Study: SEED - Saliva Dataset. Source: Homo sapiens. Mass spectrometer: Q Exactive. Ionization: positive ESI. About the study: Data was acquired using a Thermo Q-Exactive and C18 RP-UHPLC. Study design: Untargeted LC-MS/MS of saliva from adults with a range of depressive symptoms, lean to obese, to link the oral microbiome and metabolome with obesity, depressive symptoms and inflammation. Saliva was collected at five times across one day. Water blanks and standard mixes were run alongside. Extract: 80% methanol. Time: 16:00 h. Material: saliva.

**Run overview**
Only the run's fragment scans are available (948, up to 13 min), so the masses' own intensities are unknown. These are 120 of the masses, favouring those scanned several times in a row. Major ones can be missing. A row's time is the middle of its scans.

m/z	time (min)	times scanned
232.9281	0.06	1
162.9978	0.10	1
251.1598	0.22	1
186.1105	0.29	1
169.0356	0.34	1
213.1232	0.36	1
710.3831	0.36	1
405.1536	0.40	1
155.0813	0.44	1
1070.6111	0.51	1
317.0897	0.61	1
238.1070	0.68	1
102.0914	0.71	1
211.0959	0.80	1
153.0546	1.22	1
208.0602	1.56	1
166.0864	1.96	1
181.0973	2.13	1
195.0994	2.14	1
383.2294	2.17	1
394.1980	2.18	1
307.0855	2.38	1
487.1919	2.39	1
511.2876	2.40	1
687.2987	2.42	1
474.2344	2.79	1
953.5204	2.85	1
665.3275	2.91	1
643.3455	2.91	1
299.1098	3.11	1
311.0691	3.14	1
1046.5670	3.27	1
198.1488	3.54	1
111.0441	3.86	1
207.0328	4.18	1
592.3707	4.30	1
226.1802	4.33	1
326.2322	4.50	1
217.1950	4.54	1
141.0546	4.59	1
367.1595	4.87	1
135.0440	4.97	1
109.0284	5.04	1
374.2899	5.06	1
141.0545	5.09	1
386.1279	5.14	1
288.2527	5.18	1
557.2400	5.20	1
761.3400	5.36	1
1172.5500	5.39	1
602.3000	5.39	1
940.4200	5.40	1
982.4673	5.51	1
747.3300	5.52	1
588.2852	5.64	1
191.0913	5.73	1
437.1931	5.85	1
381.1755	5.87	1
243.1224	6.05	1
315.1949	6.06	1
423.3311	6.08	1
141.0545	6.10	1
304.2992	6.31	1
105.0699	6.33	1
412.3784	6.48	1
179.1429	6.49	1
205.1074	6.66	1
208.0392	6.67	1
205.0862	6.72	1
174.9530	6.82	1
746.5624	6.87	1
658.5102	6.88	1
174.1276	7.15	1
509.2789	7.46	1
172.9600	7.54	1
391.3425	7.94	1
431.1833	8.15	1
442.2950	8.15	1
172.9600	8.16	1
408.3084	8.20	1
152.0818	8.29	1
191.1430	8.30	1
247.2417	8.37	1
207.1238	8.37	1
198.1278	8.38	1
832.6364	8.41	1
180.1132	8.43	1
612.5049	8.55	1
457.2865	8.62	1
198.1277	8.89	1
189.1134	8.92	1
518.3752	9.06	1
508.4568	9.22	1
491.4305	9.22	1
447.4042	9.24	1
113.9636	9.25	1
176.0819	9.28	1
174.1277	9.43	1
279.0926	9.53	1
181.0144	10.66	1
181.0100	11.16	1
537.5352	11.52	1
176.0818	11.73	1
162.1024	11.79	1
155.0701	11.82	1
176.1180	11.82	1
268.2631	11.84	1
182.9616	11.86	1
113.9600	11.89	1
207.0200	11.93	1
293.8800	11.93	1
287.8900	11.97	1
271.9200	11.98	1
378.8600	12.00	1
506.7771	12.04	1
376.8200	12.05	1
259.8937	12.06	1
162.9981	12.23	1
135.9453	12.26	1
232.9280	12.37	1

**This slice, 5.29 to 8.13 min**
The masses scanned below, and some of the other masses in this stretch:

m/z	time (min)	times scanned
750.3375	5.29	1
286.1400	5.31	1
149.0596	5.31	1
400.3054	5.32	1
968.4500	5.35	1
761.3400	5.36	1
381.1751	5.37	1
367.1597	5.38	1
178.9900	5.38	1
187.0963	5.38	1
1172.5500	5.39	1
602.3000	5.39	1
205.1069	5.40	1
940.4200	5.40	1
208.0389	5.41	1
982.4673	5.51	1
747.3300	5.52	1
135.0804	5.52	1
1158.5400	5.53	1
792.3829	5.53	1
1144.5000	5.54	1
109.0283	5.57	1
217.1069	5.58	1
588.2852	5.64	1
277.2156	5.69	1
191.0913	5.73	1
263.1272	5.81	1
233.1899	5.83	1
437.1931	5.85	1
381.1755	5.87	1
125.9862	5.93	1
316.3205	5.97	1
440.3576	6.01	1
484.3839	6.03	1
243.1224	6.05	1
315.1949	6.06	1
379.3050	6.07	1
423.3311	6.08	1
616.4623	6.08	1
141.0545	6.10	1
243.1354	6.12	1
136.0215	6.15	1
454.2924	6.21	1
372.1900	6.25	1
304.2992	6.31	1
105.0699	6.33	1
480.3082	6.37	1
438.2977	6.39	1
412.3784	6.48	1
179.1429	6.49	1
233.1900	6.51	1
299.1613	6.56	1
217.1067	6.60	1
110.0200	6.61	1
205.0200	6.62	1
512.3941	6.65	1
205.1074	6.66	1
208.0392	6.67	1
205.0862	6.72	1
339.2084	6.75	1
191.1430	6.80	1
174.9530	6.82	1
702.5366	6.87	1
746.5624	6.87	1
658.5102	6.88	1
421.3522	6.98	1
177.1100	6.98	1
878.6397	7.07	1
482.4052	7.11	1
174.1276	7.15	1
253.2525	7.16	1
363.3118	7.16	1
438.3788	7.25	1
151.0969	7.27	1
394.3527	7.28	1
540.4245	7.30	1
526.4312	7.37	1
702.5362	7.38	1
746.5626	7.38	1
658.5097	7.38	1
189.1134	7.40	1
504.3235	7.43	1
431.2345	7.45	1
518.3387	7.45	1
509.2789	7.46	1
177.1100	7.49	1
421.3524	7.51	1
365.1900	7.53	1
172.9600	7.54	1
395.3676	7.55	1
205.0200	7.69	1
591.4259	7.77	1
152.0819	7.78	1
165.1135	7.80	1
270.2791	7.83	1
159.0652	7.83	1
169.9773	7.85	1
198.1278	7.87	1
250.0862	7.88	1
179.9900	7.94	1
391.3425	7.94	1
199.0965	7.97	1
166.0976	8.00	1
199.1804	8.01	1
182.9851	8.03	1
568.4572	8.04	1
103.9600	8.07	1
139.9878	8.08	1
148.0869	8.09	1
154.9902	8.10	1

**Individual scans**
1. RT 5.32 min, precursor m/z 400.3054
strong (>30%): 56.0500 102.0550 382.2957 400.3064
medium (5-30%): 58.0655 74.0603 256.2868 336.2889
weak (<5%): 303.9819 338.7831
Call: Composition C22H42NO5+; not identified further. Class: Carboxylic acids and derivatives.
Peak assignments:
  56.0500 C3H6N+
  58.0655 C3H8N+
  74.0603 C3H8NO+
  102.0550 C4H8NO2+
  336.2889 C21H38NO2+ (CH2O2 + H2O lost)
  382.2957 C22H40NO4+ (H2O lost)
  400.3064 C22H42NO5+ (precursor)

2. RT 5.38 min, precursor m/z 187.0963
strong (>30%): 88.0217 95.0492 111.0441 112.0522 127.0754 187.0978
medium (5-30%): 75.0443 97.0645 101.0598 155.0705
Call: Composition C9H15O4+; not identified further.
Peak assignments:
  75.0443 C3H7O2+
  95.0492 C6H7O+ (C3H8O3 lost)
  97.0645 C6H9O+ (C3H6O3 lost)
  101.0598 C5H9O2+ (C4H6O2 lost)
  111.0441 C6H7O2+ (C3H8O2 lost)
  127.0754 C7H11O2+ (C2H4O2 lost)
  155.0705 C8H11O3+ (CH4O lost)
  187.0978 C9H15O4+ (precursor)

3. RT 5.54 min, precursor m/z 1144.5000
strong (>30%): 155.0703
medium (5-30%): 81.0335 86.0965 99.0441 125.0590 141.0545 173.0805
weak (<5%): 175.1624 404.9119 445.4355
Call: By mass alone: 155.0703 C8H11O3+, 141.0545 C7H9O3+, 99.0441 C5H7O2+, 86.0965 C5H12N+, 81.0335 C5H5O+.

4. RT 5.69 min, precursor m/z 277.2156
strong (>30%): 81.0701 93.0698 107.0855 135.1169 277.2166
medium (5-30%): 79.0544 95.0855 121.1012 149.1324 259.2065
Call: C18H30O3, [M+H-H2O]+: FA 18:3;O or an isomer (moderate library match). Only the carbons, unsaturation and extra oxygens of the chain are known. Belongs to fatty acid.
Peak assignments:
  79.0544 C6H7+
  81.0701 C6H9+
  93.0698 C7H9+
  95.0855 C7H11+
  107.0855 C8H11+
  121.1012 C9H13+
  135.1169 C10H15+
  149.1324 C11H17+
  259.2065 C18H27O+ (H2O lost)
  277.2166 C18H29O2+ (precursor)

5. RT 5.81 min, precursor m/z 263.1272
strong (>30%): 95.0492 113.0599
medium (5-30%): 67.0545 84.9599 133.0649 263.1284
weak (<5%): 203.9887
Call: Composition C15H19O4+; not identified further.
Peak assignments:
  67.0545 C5H7+
  95.0492 C6H7O+
  113.0599 C6H9O2+
  133.0649 C9H9O+
  263.1284 C15H19O4+ (precursor)

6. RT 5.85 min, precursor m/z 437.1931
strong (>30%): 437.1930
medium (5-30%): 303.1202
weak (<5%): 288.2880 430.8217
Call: Tentative composition C24H30NaO6+.
Peak assignments:
  303.1202 C15H20NaO5+
  437.1930 C24H30NaO6+ (precursor)
Possible structures for C24H30O6 [M+Na]+ (probability):
  14% Dimethyldibenzylidene sorbitol, Cc1ccc(C2OC3COC(c4ccc(C)c(C)c4)OC3C(C(O)CO)O2)cc1C
  5% Eplerenone, COC(=O)C1CC2=CC(=O)CCC2(C)C23OC2CC2(C)C(CCC24CCC(=O)O4)C13
  4% CCc1ccc(C2OC3COC(c4ccc(CC)cc4)OC3C(C(O)CO)O2)cc1
  3% Cc1ccc(C2OC3COC(c4ccc(C)cc4C)OC3C(C(O)CO)O2)c(C)c1
  74% something else

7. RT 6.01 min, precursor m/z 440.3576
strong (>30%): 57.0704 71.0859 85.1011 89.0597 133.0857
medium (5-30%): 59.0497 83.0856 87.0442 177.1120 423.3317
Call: Tentatively CCCCCCCCCCOCCOCCOCCOCCOCCOCCO or a related isomer (C22H46O7, [M+NH4]+). Class: Organooxygen compounds.
Peak assignments:
  57.0704 C4H9+
  59.0497 C3H7O+
  71.0859 C5H11+
  83.0856 C6H11+
  85.1011 C6H13+
  87.0442 C4H7O2+
  89.0597 C4H9O2+
  133.0857 C6H13O3+
  177.1120 C8H17O4+
  423.3317 C22H47O7+ (NH3 lost)

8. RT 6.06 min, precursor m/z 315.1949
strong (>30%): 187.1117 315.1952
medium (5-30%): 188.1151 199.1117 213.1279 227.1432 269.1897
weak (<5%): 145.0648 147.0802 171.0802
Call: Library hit: 1,4a-dimethyl-9-oxo-7-propan-2-yl-3,4,10,10a-tetrahydro-2H-phenanthrene-1-carboxylic acid; C20H26O3; [M+H]+; CC(C)c1ccc2c(c1)C(=O)CC1C(C)(C(=O)O)CCCC21C. (Lipids and lipid-like molecules / Prenol lipids).
Peak assignments:
  145.0648 C10H9O+
  147.0802 C10H11O+
  171.0802 C12H11O+
  187.1117 C13H15O+
  199.1117 C14H15O+
  213.1279 C15H17O+
  227.1432 C16H19O+ (C4H8O2 lost)
  269.1897 C19H25O+ (CH2O2 lost)
  315.1952 C20H27O3+ (precursor)

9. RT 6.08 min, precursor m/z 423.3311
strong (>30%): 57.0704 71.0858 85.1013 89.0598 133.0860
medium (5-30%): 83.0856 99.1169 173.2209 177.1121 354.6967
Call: Appears at about the same time as scan 7, and together they fit one molecule, C22H46O7, as [M+NH4]+ there and [M+H]+ here. Tentatively CCCCCCCCCCOCCOCCOCCOCCOCCOCCO or a related isomer (C22H46O7, [M+H]+). Class: Organooxygen compounds.
Peak assignments:
  57.0704 C4H9+
  71.0858 C5H11+
  83.0856 C6H11+
  85.1013 C6H13+
  89.0598 C4H9O2+
  99.1169 C7H15+
  133.0860 C6H13O3+
  177.1121 C8H17O4+

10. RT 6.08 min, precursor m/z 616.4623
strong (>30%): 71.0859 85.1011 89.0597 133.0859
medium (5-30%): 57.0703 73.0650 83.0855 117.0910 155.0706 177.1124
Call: Likely formula C30H62O11 ([M+NH4]+, ion C30H66NO11+). Class: Organooxygen compounds.
Peak assignments:
  57.0703 C4H9+
  71.0859 C5H11+
  73.0650 C4H9O+
  83.0855 C6H11+
  85.1011 C6H13+
  89.0597 C4H9O2+
  117.0910 C6H13O2+
  133.0859 C6H13O3+
  155.0706 C8H11O3+
  177.1124 C8H17O4+
Possible structures for C30H62O11 [M+NH4]+ (probability):
  46% CCCCCCCCCCOCCOCCOCCOCCOCCOCCOCCOCCOCCOCCO
  54% something else

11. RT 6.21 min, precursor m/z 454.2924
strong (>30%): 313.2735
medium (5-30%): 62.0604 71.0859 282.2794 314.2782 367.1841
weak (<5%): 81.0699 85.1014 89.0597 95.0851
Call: Fragments are those of a lysophosphatidylethanolamine. Mass fits LPE 16:0, C21H44NO7P, as [M+H]+.
Peak assignments:
  62.0604 C2H8NO+
  71.0859 C5H11+
  282.2794 C18H36NO+
  313.2735 C19H37O3+

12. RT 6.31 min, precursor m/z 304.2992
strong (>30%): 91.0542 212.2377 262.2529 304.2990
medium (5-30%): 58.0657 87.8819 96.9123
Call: Benzododecinium, CCCCCCCCCCCC[N+](C)(C)Cc1ccccc1 or a close isomer (C21H38N, [M]+). Class: Benzene and substituted derivatives.
Peak assignments:
  58.0657 C3H8N+
  91.0542 C7H7+
  212.2377 C14H30N+ (C7H8 lost)
  262.2529 C18H32N+ (C3H6 lost)
  304.2990 C21H38N+ (precursor)

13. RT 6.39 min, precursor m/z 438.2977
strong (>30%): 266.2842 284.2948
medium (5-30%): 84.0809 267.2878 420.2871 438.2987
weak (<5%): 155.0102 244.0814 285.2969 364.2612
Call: Tentative: LPE O-16:1 (C21H44NO6P, [M+H]+). Class: ether lysophosphatidylethanolamine.
Peak assignments:
  84.0809 C5H10N+
  155.0102 C3H8O5P+
  266.2842 C18H36N+
  284.2948 C18H38NO+
  364.2612 C18H39NO4P+ (C3H6O2 lost)
  420.2871 C21H43NO5P+ (H2O lost)
  438.2987 C21H45NO6P+ (precursor)

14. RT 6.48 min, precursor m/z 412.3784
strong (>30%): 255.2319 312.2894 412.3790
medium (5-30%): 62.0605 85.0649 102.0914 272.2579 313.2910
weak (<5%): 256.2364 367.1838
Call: Likely formula C25H49NO3 ([M+H]+, ion C25H50NO3+). Class: Fatty Acyls.
Peak assignments:
  62.0605 C2H8NO+
  85.0649 C5H9O+
  102.0914 C5H12NO+
  255.2319 C16H31O2+
  272.2579 C16H34NO2+
  312.2894 C19H38NO2+
  412.3790 C25H50NO3+ (precursor)
Possible structures for C25H49NO3 [M+H]+ (probability):
  18% CCCCCCCCCCCCCC(=O)OCCN1C(C)(C)CC(O)CC1(C)C (in silico)
  82% something else

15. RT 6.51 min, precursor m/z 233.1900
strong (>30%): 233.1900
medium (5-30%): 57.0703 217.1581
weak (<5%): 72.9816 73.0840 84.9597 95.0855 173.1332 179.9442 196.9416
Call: Composition C16H25O+; not identified further.
Peak assignments:
  57.0703 C4H9+
  95.0855 C7H11+
  173.1332 C13H17+ (C3H8O lost)
  217.1581 C15H21O+ (CH4 lost)
  233.1900 C16H25O+ (precursor)

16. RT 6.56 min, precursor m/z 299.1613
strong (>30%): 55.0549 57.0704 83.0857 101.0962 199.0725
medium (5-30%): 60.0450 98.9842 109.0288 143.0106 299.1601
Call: [M+H]+ of Bis(2-butoxyethyl) hydrogen phosphate (C12H27O6P); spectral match. CCCCOCCOP(=O)(O)OCCOCCCC.
Peak assignments:
  55.0549 C4H7+
  57.0704 C4H9+
  83.0857 C6H11+
  98.9842 H4O4P+
  101.0962 C6H13O+
  143.0106 C2H8O5P+
  199.0725 C6H16O5P+
  299.1601 C12H28O6P+ (precursor)

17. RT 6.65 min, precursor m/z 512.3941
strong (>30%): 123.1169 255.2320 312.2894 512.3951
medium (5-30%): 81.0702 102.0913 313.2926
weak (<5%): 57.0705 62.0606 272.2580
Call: Tentative composition C29H54NO6+.
Peak assignments:
  81.0702 C6H9+
  102.0913 C5H12NO+
  123.1169 C9H15+
  255.2320 C16H31O2+
  312.2894 C19H38NO2+
  512.3951 C29H54NO6+ (precursor)

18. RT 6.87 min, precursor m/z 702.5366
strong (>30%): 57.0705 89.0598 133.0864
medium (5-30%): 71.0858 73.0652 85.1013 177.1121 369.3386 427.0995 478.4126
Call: Likely formula C35H72O12 ([M+NH4]+, ion C35H76NO12+). Class: Organooxygen compounds.
Peak assignments:
  57.0705 C4H9+
  71.0858 C5H11+
  73.0652 C4H9O+
  85.1013 C6H13+
  89.0598 C4H9O2+
  133.0864 C6H13O3+
  177.1121 C8H17O4+

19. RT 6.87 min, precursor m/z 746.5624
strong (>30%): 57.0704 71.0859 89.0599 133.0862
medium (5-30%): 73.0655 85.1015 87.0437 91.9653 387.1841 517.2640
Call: Likely formula C37H76O13 ([M+NH4]+, ion C37H80NO13+). Class: Organooxygen compounds.
Peak assignments:
  57.0704 C4H9+
  71.0859 C5H11+
  73.0655 C4H9O+
  85.1015 C6H13+
  87.0437 C4H7O2+
  89.0599 C4H9O2+
  133.0862 C6H13O3+

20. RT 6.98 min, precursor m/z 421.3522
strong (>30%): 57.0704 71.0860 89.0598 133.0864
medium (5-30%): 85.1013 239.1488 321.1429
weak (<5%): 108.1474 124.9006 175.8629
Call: Likely formula C23H48O6 ([M+H]+, ion C23H49O6+). Class: Organooxygen compounds.
Peak assignments:
  57.0704 C4H9+
  71.0860 C5H11+
  85.1013 C6H13+
  239.1488 C10H23O6+
Possible structures for C23H48O6 [M+H]+ (probability):
  48% 2-[2-[2-[2-(2-tridecoxyethoxy)ethoxy]ethoxy]ethoxy]ethanol, CCCCCCCCCCCCCOCCOCCOCCOCCOCCO
  52% something else

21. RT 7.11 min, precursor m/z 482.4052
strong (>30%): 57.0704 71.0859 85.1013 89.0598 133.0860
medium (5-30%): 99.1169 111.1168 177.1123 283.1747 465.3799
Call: Likely formula C25H52O7 ([M+NH4]+, ion C25H56NO7+). Class: Organooxygen compounds.
Peak assignments:
  57.0704 C4H9+
  71.0859 C5H11+
  85.1013 C6H13+
  99.1169 C7H15+
  111.1168 C8H15+
  283.1747 C12H27O7+
  465.3799 C25H53O7+ (NH3 lost)

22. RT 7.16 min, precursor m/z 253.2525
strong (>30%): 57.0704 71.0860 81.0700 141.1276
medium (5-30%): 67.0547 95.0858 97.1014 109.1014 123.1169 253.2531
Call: Composition C17H33O+; not identified further. Class: Fatty Acyls.
Peak assignments:
  57.0704 C4H9+
  67.0547 C5H7+
  71.0860 C5H11+
  81.0700 C6H9+
  95.0858 C7H11+
  97.1014 C7H13+
  109.1014 C8H13+
  123.1169 C9H15+
  141.1276 C9H17O+
  253.2531 C17H33O+ (precursor)

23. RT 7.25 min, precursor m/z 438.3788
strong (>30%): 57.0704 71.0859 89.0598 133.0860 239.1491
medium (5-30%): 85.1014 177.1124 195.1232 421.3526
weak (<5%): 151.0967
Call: Likely formula C23H48O6 ([M+NH4]+, ion C23H52NO6+). Class: Organooxygen compounds.
Peak assignments:
  57.0704 C4H9+
  71.0859 C5H11+
  85.1014 C6H13+
  195.1232 C8H19O5+
  239.1491 C10H23O6+
  421.3526 C23H49O6+ (NH3 lost)

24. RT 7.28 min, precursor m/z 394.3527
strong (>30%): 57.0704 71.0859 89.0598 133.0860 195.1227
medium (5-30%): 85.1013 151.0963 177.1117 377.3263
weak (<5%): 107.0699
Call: Likely formula C21H44O5 ([M+NH4]+, ion C21H48NO5+). Class: Organooxygen compounds.
Peak assignments:
  57.0704 C4H9+
  71.0859 C5H11+
  85.1013 C6H13+
  151.0963 C6H15O4+
  195.1227 C8H19O5+
  377.3263 C21H45O5+ (NH3 lost)

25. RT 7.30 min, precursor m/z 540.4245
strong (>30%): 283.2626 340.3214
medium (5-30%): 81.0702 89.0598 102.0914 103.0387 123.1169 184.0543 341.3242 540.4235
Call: Likely formula C31H57NO6 ([M+H]+, ion C31H58NO6+). Class: Fatty Acyls.
Peak assignments:
  81.0702 C6H9+
  102.0914 C5H12NO+
  103.0387 C4H7O3+
  123.1169 C9H15+
  283.2626 C18H35O2+
  340.3214 C21H42NO2+
  540.4235 C31H58NO6+ (precursor)
Possible structures for C31H57NO6 [M+H]+ (probability):
  23% CCCCCCCCCCCCCCCC(=O)OCCN1C(C)(C)CC(OC(=O)CCC(=O)O)CC1(C)C (in silico)
  77% something else

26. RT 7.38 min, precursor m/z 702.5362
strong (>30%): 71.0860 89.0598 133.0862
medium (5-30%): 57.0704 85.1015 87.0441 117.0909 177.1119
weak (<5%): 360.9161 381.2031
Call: Likely formula C35H72O12 ([M+NH4]+, ion C35H76NO12+). Class: Organooxygen compounds.
Peak assignments:
  57.0704 C4H9+
  71.0860 C5H11+
  85.1015 C6H13+
  87.0441 C4H7O2+
  89.0598 C4H9O2+
  117.0909 C6H13O2+
  133.0862 C6H13O3+
  177.1119 C8H17O4+

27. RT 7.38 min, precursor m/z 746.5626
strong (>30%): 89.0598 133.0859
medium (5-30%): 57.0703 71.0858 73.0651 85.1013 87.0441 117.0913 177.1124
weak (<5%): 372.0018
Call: Likely formula C37H76O13 ([M+NH4]+, ion C37H80NO13+). Class: Organooxygen compounds.
Peak assignments:
  57.0703 C4H9+
  71.0858 C5H11+
  73.0651 C4H9O+
  85.1013 C6H13+
  87.0441 C4H7O2+
  89.0598 C4H9O2+
  117.0913 C6H13O2+
  133.0859 C6H13O3+
  177.1124 C8H17O4+

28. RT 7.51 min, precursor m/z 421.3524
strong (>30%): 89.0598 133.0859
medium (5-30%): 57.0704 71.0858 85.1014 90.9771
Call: Likely formula C23H48O6 ([M+H]+, ion C23H49O6+). Class: Organooxygen compounds.
Peak assignments:
  57.0704 C4H9+
  71.0858 C5H11+
  85.1014 C6H13+
Possible structures for C23H48O6 [M+H]+ (probability):
  48% 2-[2-[2-[2-(2-tridecoxyethoxy)ethoxy]ethoxy]ethoxy]ethanol, CCCCCCCCCCCCCOCCOCCOCCOCCOCCO
  52% something else

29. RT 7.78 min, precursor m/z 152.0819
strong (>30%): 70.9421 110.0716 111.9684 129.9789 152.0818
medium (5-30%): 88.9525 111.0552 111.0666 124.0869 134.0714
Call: Tentative composition C7H10N3O+. A better scan would help confirm this.

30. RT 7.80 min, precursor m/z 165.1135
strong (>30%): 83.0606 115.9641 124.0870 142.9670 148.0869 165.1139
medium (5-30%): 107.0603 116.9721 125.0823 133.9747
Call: Tentative composition C8H13N4+.
Peak assignments:
  83.0606 C4H7N2+ (C4H6N2 lost)
  107.0603 C6H7N2+ (C2H6N2 lost)
  124.0870 C6H10N3+ (C2H3N lost)
  125.0823 C5H9N4+ (C3H4 lost)
  148.0869 C8H10N3+ (NH3 lost)
  165.1139 C8H13N4+ (precursor)

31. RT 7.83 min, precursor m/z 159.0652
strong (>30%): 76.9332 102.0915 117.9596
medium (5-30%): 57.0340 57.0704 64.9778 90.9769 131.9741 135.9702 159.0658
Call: Tentative composition C7H11O4+. The call may need more than this one scan.

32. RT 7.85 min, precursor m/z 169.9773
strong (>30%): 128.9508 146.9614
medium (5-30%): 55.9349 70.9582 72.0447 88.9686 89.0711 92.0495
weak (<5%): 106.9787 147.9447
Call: Likely inorganic or metal-containing ion.

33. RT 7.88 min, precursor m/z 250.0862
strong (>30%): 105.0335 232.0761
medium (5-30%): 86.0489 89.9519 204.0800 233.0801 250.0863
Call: [M+H]+ of C16H11NO2; best candidate, uncertain: 2-Cyano-3,3-diphenylacrylic acid, N#CC(C(=O)O)=C(c1ccccc1)c1ccccc1.
Peak assignments:
  105.0335 C7H5O+
  204.0800 C15H10N+ (CH2O2 lost)
  232.0761 C16H10NO+ (H2O lost)
  250.0863 C16H12NO2+ (precursor)
Possible structures for C16H11NO2 [M+H]+ (probability):
  66% 2-Cyano-3,3-diphenylacrylic acid, N#CC(C(=O)O)=C(c1ccccc1)c1ccccc1
  34% something else

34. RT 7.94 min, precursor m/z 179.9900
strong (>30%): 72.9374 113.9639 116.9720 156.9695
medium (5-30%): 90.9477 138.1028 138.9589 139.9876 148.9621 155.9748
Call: Likely inorganic or metal-containing ion.

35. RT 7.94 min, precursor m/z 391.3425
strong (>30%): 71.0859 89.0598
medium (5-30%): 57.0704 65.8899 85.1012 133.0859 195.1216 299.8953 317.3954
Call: Tentatively 2-[2-[2-(2-tetradecoxyethoxy)ethoxy]ethoxy]ethanol, CCCCCCCCCCCCCCOCCOCCOCCOCCO or a related isomer (C22H46O5, [M+H]+). Class: Organooxygen compounds.
Peak assignments:
  57.0704 C4H9+
  71.0859 C5H11+
  85.1012 C6H13+

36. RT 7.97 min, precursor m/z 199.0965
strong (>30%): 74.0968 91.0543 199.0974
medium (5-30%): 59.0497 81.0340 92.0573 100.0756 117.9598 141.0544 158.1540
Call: Likely formula C10H14O4 ([M+H]+, ion C10H15O4+).

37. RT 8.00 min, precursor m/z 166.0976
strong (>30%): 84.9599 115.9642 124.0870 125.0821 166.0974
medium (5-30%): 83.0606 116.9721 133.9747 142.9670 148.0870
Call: Tentative composition C8H12N3O+.

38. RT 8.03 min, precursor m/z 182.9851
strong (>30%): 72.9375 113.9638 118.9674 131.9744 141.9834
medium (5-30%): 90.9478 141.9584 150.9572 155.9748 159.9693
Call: Likely inorganic or metal-containing ion.

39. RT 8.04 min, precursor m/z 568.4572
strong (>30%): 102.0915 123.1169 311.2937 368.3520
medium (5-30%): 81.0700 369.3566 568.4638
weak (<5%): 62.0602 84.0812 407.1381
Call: Composition C33H62NO6+; not identified further. Class: Fatty Acyls.
Peak assignments:
  62.0602 C2H8NO+
  81.0700 C6H9+
  102.0915 C5H12NO+
  123.1169 C9H15+
  311.2937 C20H39O2+
  368.3520 C23H46NO2+
  568.4638 C33H62NO6+ (precursor)

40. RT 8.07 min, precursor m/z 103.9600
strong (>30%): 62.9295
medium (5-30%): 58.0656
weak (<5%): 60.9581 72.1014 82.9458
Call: Likely inorganic or metal-containing ion. A better scan would help confirm this.

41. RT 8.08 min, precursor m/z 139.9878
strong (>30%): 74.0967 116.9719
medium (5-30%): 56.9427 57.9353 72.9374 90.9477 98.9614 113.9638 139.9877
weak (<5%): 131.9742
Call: Likely inorganic or metal-containing ion. A better scan would help confirm this.

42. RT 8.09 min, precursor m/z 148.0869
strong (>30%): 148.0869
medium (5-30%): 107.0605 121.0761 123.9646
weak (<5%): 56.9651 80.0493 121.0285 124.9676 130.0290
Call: Tentative composition C8H10N3+.

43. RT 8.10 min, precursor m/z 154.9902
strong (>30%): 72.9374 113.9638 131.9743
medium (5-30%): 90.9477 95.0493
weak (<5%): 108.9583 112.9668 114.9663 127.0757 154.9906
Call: Likely inorganic or metal-containing ion.

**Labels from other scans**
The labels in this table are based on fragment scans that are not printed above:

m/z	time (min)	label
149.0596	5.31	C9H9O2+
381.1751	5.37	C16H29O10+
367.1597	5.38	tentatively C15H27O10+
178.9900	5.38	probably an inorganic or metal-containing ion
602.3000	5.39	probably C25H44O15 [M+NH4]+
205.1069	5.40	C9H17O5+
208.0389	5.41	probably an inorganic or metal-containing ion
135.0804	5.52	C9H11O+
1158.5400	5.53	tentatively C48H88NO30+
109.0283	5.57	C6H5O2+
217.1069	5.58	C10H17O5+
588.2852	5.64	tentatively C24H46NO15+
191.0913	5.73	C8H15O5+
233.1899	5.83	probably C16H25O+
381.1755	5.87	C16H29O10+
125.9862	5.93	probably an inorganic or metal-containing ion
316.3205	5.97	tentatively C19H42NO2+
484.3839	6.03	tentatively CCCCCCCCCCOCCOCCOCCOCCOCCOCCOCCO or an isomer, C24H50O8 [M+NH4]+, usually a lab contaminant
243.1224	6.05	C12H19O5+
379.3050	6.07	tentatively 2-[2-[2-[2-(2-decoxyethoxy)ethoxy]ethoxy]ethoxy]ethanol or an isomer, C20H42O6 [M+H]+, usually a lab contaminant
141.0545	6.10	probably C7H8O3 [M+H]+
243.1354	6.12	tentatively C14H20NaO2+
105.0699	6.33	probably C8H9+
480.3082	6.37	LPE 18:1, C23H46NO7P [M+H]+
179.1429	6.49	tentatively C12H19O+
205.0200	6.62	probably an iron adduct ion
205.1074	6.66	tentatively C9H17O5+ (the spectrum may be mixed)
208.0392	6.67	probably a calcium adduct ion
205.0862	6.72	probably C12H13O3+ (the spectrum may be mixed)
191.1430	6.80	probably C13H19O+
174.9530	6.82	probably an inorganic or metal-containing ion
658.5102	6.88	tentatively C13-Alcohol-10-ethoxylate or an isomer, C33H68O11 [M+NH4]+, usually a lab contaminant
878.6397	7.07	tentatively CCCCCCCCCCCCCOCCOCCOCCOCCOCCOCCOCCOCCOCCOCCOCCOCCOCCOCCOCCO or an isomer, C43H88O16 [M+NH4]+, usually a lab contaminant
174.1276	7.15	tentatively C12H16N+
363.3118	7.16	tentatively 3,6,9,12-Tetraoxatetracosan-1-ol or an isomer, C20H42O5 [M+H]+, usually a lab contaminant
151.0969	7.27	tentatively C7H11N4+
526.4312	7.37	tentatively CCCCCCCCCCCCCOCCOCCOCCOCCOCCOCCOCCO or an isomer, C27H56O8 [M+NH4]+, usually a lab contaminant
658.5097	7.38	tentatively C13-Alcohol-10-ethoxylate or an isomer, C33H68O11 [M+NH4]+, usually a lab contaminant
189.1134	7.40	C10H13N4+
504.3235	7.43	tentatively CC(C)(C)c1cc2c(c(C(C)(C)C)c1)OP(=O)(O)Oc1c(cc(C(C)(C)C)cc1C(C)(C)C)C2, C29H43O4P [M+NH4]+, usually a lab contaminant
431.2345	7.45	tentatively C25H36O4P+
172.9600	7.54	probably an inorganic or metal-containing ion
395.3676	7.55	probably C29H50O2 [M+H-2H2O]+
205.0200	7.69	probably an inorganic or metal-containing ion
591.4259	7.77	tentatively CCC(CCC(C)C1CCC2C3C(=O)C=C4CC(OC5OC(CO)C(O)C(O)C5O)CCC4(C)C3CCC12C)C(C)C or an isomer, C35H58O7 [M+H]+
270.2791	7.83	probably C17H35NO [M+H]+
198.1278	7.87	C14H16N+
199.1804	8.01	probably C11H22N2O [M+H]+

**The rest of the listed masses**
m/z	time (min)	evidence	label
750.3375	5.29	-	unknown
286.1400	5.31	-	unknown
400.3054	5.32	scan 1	C22H42NO5+
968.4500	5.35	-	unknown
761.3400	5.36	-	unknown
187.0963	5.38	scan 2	C9H15O4+
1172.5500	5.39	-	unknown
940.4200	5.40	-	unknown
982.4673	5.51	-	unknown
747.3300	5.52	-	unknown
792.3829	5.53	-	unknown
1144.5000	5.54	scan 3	unknown
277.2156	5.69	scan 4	tentatively FA 18:3;O or an isomer, C18H30O3 [M+H-H2O]+
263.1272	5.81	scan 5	C15H19O4+
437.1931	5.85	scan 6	tentatively C24H30NaO6+
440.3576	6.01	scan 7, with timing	probably [M+NH4]+ of the molecule that gives 423.3311 (tentatively CCCCCCCCCCOCCOCCOCCOCCOCCOCCO or an isomer), usually a lab contaminant
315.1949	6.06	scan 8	putatively 1,4a-dimethyl-9-oxo-7-propan-2-yl-3,4,10,10a-tetrahydro-2H-phenanthrene-1-carboxylic acid, C20H26O3 [M+H]+
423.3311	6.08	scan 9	tentatively CCCCCCCCCCOCCOCCOCCOCCOCCOCCO or an isomer, C22H46O7 [M+H]+, usually a lab contaminant
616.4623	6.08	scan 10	probably C30H62O11 [M+NH4]+
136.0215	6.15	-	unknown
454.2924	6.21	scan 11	LPE 16:0, C21H44NO7P [M+H]+
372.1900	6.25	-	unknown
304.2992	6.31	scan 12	Benzododecinium or an isomer, C21H38N [M]+, usually a lab contaminant
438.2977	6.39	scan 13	tentatively LPE O-16:1 or an isomer, C21H44NO6P [M+H]+
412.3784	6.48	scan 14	probably C25H49NO3 [M+H]+
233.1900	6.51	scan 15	C16H25O+
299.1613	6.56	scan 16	putatively Bis(2-butoxyethyl) hydrogen phosphate, C12H27O6P [M+H]+, usually a lab contaminant
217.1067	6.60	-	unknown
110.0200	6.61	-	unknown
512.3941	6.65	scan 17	tentatively C29H54NO6+
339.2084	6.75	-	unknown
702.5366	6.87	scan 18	probably C35H72O12 [M+NH4]+
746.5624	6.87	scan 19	probably C37H76O13 [M+NH4]+
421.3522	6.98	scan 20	probably C23H48O6 [M+H]+
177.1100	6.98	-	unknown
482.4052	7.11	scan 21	probably C25H52O7 [M+NH4]+, in a PEG-type series, so probably a contaminant
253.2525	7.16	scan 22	C17H33O+
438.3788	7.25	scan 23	probably C23H48O6 [M+NH4]+, in a PEG-type series, so probably a contaminant
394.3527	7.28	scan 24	probably C21H44O5 [M+NH4]+, in a PEG-type series, so probably a contaminant
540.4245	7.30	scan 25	probably C31H57NO6 [M+H]+
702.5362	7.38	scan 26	probably C35H72O12 [M+NH4]+
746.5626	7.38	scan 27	probably C37H76O13 [M+NH4]+
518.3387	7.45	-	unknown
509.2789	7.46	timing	probably [M+Na]+ of the molecule that gives 504.3235 (C29H43O4P), usually a lab contaminant
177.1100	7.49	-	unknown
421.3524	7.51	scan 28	probably C23H48O6 [M+H]+
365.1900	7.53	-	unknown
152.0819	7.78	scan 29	tentatively C7H10N3O+
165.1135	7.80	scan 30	tentatively C8H13N4+
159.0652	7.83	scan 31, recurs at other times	tentatively C7H11O4+ (perhaps background, or a peak's tail)
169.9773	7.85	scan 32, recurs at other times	probably an inorganic or metal-containing ion (perhaps background, or a peak's tail)
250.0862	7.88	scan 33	tentatively 2-Cyano-3,3-diphenylacrylic acid, C16H11NO2 [M+H]+
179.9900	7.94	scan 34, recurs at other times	probably an inorganic or metal-containing ion (perhaps background, or a peak's tail)
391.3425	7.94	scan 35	tentatively 2-[2-[2-(2-tetradecoxyethoxy)ethoxy]ethoxy]ethanol or an isomer, C22H46O5 [M+H]+, usually a lab contaminant
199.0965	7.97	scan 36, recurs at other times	probably C10H14O4 [M+H]+ (perhaps background, or a peak's tail)
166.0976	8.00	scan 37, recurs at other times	tentatively C8H12N3O+ (perhaps background, or a peak's tail)
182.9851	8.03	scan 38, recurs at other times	probably an inorganic or metal-containing ion (perhaps background, or a peak's tail)
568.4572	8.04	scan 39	C33H62NO6+
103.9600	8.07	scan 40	probably an inorganic or metal-containing ion
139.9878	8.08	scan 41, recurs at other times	probably an inorganic or metal-containing ion (perhaps background, or a peak's tail)
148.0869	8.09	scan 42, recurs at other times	tentatively C8H10N3+ (perhaps background, or a peak's tail)
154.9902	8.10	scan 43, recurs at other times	probably an inorganic or metal-containing ion (perhaps background, or a peak's tail)

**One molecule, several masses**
- At 6.08 min, 2 masses probably come from one molecule, tentatively CCCCCCCCCCOCCOCCOCCOCCOCCOCCO or an isomer (C22H46O7), usually a lab contaminant: 423.3311 [M+H]+ and 440.3576 [M+NH4]+.
- At 7.43 min, 2 masses probably come from one molecule, tentatively CC(C)(C)c1cc2c(c(C(C)(C)C)c1)OP(=O)(O)Oc1c(cc(C(C)(C)C)cc1C(C)(C)C)C2 (C29H43O4P), usually a lab contaminant: 504.3235 [M+NH4]+ and 509.2789 [M+Na]+.